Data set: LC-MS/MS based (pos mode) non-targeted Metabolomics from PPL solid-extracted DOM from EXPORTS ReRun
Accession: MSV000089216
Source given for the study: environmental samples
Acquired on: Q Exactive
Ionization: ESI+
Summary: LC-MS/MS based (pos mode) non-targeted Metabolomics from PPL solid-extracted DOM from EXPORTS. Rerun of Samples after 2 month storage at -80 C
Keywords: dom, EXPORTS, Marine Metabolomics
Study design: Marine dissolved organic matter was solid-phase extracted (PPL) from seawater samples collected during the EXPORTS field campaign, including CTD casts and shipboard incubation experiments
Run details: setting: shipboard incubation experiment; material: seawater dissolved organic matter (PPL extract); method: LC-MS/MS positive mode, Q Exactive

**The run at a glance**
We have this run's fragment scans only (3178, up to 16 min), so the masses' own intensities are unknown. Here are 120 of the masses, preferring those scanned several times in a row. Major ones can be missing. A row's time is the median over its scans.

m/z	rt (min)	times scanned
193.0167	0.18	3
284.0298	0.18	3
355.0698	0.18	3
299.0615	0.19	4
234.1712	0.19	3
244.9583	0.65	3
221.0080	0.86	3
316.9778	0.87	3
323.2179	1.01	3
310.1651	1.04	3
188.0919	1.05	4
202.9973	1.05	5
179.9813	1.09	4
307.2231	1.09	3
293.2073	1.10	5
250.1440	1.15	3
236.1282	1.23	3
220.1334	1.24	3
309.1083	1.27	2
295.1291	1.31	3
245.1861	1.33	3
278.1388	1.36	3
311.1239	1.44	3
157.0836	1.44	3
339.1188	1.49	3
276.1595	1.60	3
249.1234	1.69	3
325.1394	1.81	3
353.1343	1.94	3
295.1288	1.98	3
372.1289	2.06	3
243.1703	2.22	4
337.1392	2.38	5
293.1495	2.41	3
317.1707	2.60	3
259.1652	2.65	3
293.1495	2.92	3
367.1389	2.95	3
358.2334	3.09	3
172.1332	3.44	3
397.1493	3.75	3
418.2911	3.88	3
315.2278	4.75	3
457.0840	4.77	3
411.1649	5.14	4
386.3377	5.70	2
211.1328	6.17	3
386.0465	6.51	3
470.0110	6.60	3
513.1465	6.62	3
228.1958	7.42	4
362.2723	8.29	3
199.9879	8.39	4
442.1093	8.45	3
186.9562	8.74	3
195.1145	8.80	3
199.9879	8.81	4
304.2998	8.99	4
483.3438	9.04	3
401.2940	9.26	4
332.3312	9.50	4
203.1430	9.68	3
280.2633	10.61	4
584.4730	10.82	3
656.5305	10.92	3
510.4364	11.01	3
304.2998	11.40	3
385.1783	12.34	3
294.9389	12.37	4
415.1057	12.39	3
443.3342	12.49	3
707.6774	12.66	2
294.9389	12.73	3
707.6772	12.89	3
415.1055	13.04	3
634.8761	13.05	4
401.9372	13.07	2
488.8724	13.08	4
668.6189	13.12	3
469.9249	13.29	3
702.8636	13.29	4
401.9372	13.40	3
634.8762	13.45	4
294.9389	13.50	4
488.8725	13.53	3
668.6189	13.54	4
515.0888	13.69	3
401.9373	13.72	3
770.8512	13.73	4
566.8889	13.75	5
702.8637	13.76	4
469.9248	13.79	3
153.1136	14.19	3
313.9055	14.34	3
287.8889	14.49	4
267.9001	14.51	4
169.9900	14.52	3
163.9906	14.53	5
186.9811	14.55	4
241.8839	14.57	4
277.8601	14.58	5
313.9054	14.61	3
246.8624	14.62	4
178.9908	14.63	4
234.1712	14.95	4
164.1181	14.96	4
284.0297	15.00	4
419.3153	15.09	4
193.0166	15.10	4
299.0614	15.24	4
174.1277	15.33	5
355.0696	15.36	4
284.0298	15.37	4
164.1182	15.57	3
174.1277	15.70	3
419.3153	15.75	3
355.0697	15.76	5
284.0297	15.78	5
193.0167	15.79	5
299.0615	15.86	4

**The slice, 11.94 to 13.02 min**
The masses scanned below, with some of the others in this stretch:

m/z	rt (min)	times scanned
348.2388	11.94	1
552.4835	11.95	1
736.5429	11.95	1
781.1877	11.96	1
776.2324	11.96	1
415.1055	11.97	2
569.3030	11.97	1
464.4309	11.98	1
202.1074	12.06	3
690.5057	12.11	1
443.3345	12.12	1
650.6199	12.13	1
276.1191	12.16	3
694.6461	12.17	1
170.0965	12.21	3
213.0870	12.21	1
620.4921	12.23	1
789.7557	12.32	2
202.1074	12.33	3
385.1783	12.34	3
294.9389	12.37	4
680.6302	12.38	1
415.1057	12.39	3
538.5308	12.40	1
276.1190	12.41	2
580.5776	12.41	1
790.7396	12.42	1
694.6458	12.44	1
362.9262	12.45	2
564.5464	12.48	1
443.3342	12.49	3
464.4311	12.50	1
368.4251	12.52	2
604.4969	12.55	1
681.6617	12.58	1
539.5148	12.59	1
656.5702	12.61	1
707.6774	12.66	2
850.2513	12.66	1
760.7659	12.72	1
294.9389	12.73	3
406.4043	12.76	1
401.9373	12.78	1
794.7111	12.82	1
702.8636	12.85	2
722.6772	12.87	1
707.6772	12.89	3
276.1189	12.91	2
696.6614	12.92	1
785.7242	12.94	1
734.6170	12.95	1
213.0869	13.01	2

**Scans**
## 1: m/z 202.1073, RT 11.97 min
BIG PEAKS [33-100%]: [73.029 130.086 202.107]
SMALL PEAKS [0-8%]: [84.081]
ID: Ion formula C9H16NO4+; adduct and structure open. (p = 0.99). Class: Carboxylic acids and derivatives.
Peak assignments:
73.029 = C3H5O2+
130.086 = C6H12NO2+ (loss of C3H4O2)
202.107 = precursor

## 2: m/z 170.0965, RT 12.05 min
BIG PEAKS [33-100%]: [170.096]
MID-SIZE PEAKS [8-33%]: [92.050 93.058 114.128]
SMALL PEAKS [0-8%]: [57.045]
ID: Ion formula C12H12N+; adduct and structure open. (p = 1.00). Class: Benzene and substituted derivatives.
Peak assignments:
92.050 = C6H6N+ (loss of C6H6)
93.058 = C6H7N+•
170.096 = precursor

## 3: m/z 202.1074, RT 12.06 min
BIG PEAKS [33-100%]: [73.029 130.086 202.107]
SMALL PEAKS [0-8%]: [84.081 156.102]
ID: Ion formula C9H16NO4+; adduct and structure open. (p = 0.99). Class: Carboxylic acids and derivatives.
Peak assignments:
73.029 = C3H5O2+
130.086 = C6H12NO2+ (loss of C3H4O2)
202.107 = precursor

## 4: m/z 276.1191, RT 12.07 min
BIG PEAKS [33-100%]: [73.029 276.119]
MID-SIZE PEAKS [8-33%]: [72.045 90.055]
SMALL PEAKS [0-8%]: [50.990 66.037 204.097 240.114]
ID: Ion formula C10H18N3O6+; adduct and structure open. (p = 0.96).
Peak assignments:
72.045 = C3H6NO+
73.029 = C3H5O2+
90.055 = C3H8NO2+
276.119 = precursor

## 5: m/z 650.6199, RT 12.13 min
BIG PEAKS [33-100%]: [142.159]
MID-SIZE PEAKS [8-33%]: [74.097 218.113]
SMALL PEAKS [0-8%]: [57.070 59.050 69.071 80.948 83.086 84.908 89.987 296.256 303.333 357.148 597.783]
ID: By mass alone: 142.159 C9H20N+. Candidate ion formulas, none certain: C40H80N3O3+, score 0.25.

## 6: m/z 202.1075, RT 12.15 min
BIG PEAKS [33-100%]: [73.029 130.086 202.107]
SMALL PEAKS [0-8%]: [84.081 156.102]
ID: Ion formula C9H16NO4+; adduct and structure open. (p = 0.99). Class: Carboxylic acids and derivatives.
Peak assignments:
73.029 = C3H5O2+
130.086 = C6H12NO2+ (loss of C3H4O2)
202.107 = precursor

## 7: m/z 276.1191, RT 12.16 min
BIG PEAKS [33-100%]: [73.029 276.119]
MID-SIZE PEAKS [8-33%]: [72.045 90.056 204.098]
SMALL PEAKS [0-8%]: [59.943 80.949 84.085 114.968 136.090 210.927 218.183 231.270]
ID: Ion formula C10H18N3O6+; adduct and structure open. (p = 0.96).
Peak assignments:
72.045 = C3H6NO+
73.029 = C3H5O2+
90.056 = C3H8NO2+
204.098 = C7H14N3O4+ (loss of C3H4O2)
276.119 = precursor

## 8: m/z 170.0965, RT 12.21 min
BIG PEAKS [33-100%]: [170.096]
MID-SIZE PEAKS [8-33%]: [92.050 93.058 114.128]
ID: Ion formula C12H12N+; adduct and structure open. (p = 1.00).
Peak assignments:
92.050 = C6H6N+ (loss of C6H6)
93.058 = C6H7N+•
170.096 = precursor

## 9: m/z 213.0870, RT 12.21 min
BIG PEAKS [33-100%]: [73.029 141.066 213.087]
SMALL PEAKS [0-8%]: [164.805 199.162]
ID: C9H13N2O4+; most likely C9H12N2O4 as [M+H]+. No structure assigned. (p = 0.90).
Peak assignments:
73.029 = C3H5O2+
141.066 = C6H9N2O2+ (loss of C3H4O2)
213.087 = precursor

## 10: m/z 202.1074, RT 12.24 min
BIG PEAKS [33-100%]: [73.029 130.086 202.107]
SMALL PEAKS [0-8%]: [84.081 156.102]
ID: Ion formula C9H16NO4+; adduct and structure open. (p = 0.99). Class: Carboxylic acids and derivatives.
Peak assignments:
73.029 = C3H5O2+
130.086 = C6H12NO2+ (loss of C3H4O2)
202.107 = precursor

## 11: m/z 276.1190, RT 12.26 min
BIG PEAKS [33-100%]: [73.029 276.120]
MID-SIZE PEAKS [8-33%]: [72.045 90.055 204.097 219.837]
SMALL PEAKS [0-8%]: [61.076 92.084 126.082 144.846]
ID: Ion formula C10H18N3O6+; adduct and structure open. (p = 0.96).
Peak assignments:
61.076 = C2H9N2+
72.045 = C3H6NO+
73.029 = C3H5O2+
90.055 = C3H8NO2+
276.120 = precursor

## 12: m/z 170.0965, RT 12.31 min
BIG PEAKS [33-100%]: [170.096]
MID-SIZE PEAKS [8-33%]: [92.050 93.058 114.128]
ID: Ion formula C12H12N+; adduct and structure open. (p = 1.00). Class: Benzene and substituted derivatives.
Peak assignments:
92.050 = C6H6N+ (loss of C6H6)
93.058 = C6H7N+•
170.096 = precursor

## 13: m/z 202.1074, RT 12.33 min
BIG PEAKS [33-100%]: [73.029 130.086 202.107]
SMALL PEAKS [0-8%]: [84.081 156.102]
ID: Ion formula C9H16NO4+; adduct and structure open. (p = 0.99). Class: Carboxylic acids and derivatives.
Peak assignments:
73.029 = C3H5O2+
130.086 = C6H12NO2+ (loss of C3H4O2)
202.107 = precursor

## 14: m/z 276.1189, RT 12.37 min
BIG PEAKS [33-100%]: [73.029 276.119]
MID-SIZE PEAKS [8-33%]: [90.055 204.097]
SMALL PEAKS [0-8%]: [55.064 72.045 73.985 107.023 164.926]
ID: Ion formula C10H18N3O6+; adduct and structure open. (p = 0.96).
Peak assignments:
72.045 = C3H6NO+
73.029 = C3H5O2+
90.055 = C3H8NO2+
107.023 = C5H3N2O+
276.119 = precursor

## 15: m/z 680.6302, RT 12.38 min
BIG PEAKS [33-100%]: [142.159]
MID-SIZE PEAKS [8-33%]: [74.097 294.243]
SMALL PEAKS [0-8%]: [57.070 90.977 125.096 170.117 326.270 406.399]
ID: Candidate ion formulas, none certain: C41H82N3O4+, score 0.50. The first would be C41H81N3O4 as [M+H]+. If C41H82N3O4+: fragments: 326.270 C19H36NO3+, 294.243 C18H32NO2+, 142.159 C9H20N+, 74.097 C4H12N+.

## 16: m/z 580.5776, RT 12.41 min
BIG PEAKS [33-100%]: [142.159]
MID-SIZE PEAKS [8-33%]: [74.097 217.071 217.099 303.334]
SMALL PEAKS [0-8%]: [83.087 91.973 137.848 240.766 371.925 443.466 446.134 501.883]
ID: By mass alone: 142.159 C9H20N+, 74.097 C4H12N+. Candidate ion formulas, none certain: C36H74N3O2+, score 0.10.

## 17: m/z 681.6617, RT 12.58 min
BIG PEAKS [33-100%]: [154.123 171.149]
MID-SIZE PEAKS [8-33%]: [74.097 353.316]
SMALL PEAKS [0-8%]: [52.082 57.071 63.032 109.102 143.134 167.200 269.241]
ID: By mass alone: 171.149 C9H19N2O+, 154.123 C9H16NO+, 109.102 C8H13+, 74.097 C4H12N+. Candidate ion formulas, none certain: C41H85N4O3+, score 0.18.

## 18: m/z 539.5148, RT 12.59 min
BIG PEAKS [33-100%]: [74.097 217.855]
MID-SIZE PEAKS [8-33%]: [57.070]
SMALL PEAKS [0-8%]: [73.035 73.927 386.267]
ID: By mass alone: 74.097 C4H12N+, 57.070 C4H9+.

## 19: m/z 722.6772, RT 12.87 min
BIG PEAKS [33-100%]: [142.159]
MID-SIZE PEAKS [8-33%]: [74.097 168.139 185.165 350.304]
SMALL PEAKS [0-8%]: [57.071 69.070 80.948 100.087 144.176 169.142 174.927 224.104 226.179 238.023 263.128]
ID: By mass alone: 168.139 C10H18NO+, 142.159 C9H20N+, 74.097 C4H12N+. Candidate ion formulas, none certain: C44H88N3O4+, score 0.46.

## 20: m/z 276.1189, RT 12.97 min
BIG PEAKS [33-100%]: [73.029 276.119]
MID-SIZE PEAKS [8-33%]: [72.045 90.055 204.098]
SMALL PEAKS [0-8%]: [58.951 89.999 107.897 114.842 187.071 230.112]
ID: Ion formula C10H18N3O6+; adduct and structure open. (p = 0.96).
Peak assignments:
72.045 = C3H6NO+
73.029 = C3H5O2+
90.055 = C3H8NO2+
187.071 = C7H11N2O4+ (loss of C3H7NO2)
204.098 = C7H14N3O4+ (loss of C3H4O2)
276.119 = precursor

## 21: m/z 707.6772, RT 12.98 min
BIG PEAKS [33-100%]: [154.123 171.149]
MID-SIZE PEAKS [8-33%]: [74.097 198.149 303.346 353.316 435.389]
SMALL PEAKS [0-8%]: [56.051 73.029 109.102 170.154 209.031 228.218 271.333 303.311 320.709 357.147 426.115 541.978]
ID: By mass alone: 109.102 C8H13+, 74.097 C4H12N+.

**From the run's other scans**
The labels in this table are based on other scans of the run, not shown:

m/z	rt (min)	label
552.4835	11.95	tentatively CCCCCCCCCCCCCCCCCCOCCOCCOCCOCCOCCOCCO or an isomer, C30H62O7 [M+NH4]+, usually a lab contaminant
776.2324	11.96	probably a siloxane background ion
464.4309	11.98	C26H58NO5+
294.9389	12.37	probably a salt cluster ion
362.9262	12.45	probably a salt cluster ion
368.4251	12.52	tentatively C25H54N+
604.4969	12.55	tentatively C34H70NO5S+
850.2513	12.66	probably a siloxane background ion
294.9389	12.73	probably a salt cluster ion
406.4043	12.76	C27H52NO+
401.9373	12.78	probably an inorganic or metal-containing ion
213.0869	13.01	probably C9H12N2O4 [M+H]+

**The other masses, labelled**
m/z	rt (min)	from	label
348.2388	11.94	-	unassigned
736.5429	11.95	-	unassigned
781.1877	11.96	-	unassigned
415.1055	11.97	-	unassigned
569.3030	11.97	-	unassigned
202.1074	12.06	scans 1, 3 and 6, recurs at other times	C9H16NO4+ (perhaps background, or a peak's tail)
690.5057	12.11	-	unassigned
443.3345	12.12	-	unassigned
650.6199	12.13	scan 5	unassigned
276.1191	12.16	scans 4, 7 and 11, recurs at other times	C10H18N3O6+ (perhaps background, or a peak's tail)
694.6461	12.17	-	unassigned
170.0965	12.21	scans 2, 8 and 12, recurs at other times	C12H12N+ (perhaps background, or a peak's tail)
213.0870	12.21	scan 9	probably C9H12N2O4 [M+H]+
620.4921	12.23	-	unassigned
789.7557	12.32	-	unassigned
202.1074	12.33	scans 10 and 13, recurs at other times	C9H16NO4+ (perhaps background, or a peak's tail)
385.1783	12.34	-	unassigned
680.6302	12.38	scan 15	unassigned
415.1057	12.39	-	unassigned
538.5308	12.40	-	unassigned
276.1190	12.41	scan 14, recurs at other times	C10H18N3O6+ (perhaps background, or a peak's tail)
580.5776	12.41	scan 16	unassigned
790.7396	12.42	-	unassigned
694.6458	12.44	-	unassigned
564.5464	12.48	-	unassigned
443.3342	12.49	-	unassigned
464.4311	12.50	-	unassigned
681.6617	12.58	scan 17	unassigned
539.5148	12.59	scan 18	unassigned
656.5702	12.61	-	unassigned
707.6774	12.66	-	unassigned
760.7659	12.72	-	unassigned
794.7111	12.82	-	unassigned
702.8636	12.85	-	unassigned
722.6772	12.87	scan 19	unassigned
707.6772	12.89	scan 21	unassigned
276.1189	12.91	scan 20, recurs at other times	C10H18N3O6+ (perhaps background, or a peak's tail)
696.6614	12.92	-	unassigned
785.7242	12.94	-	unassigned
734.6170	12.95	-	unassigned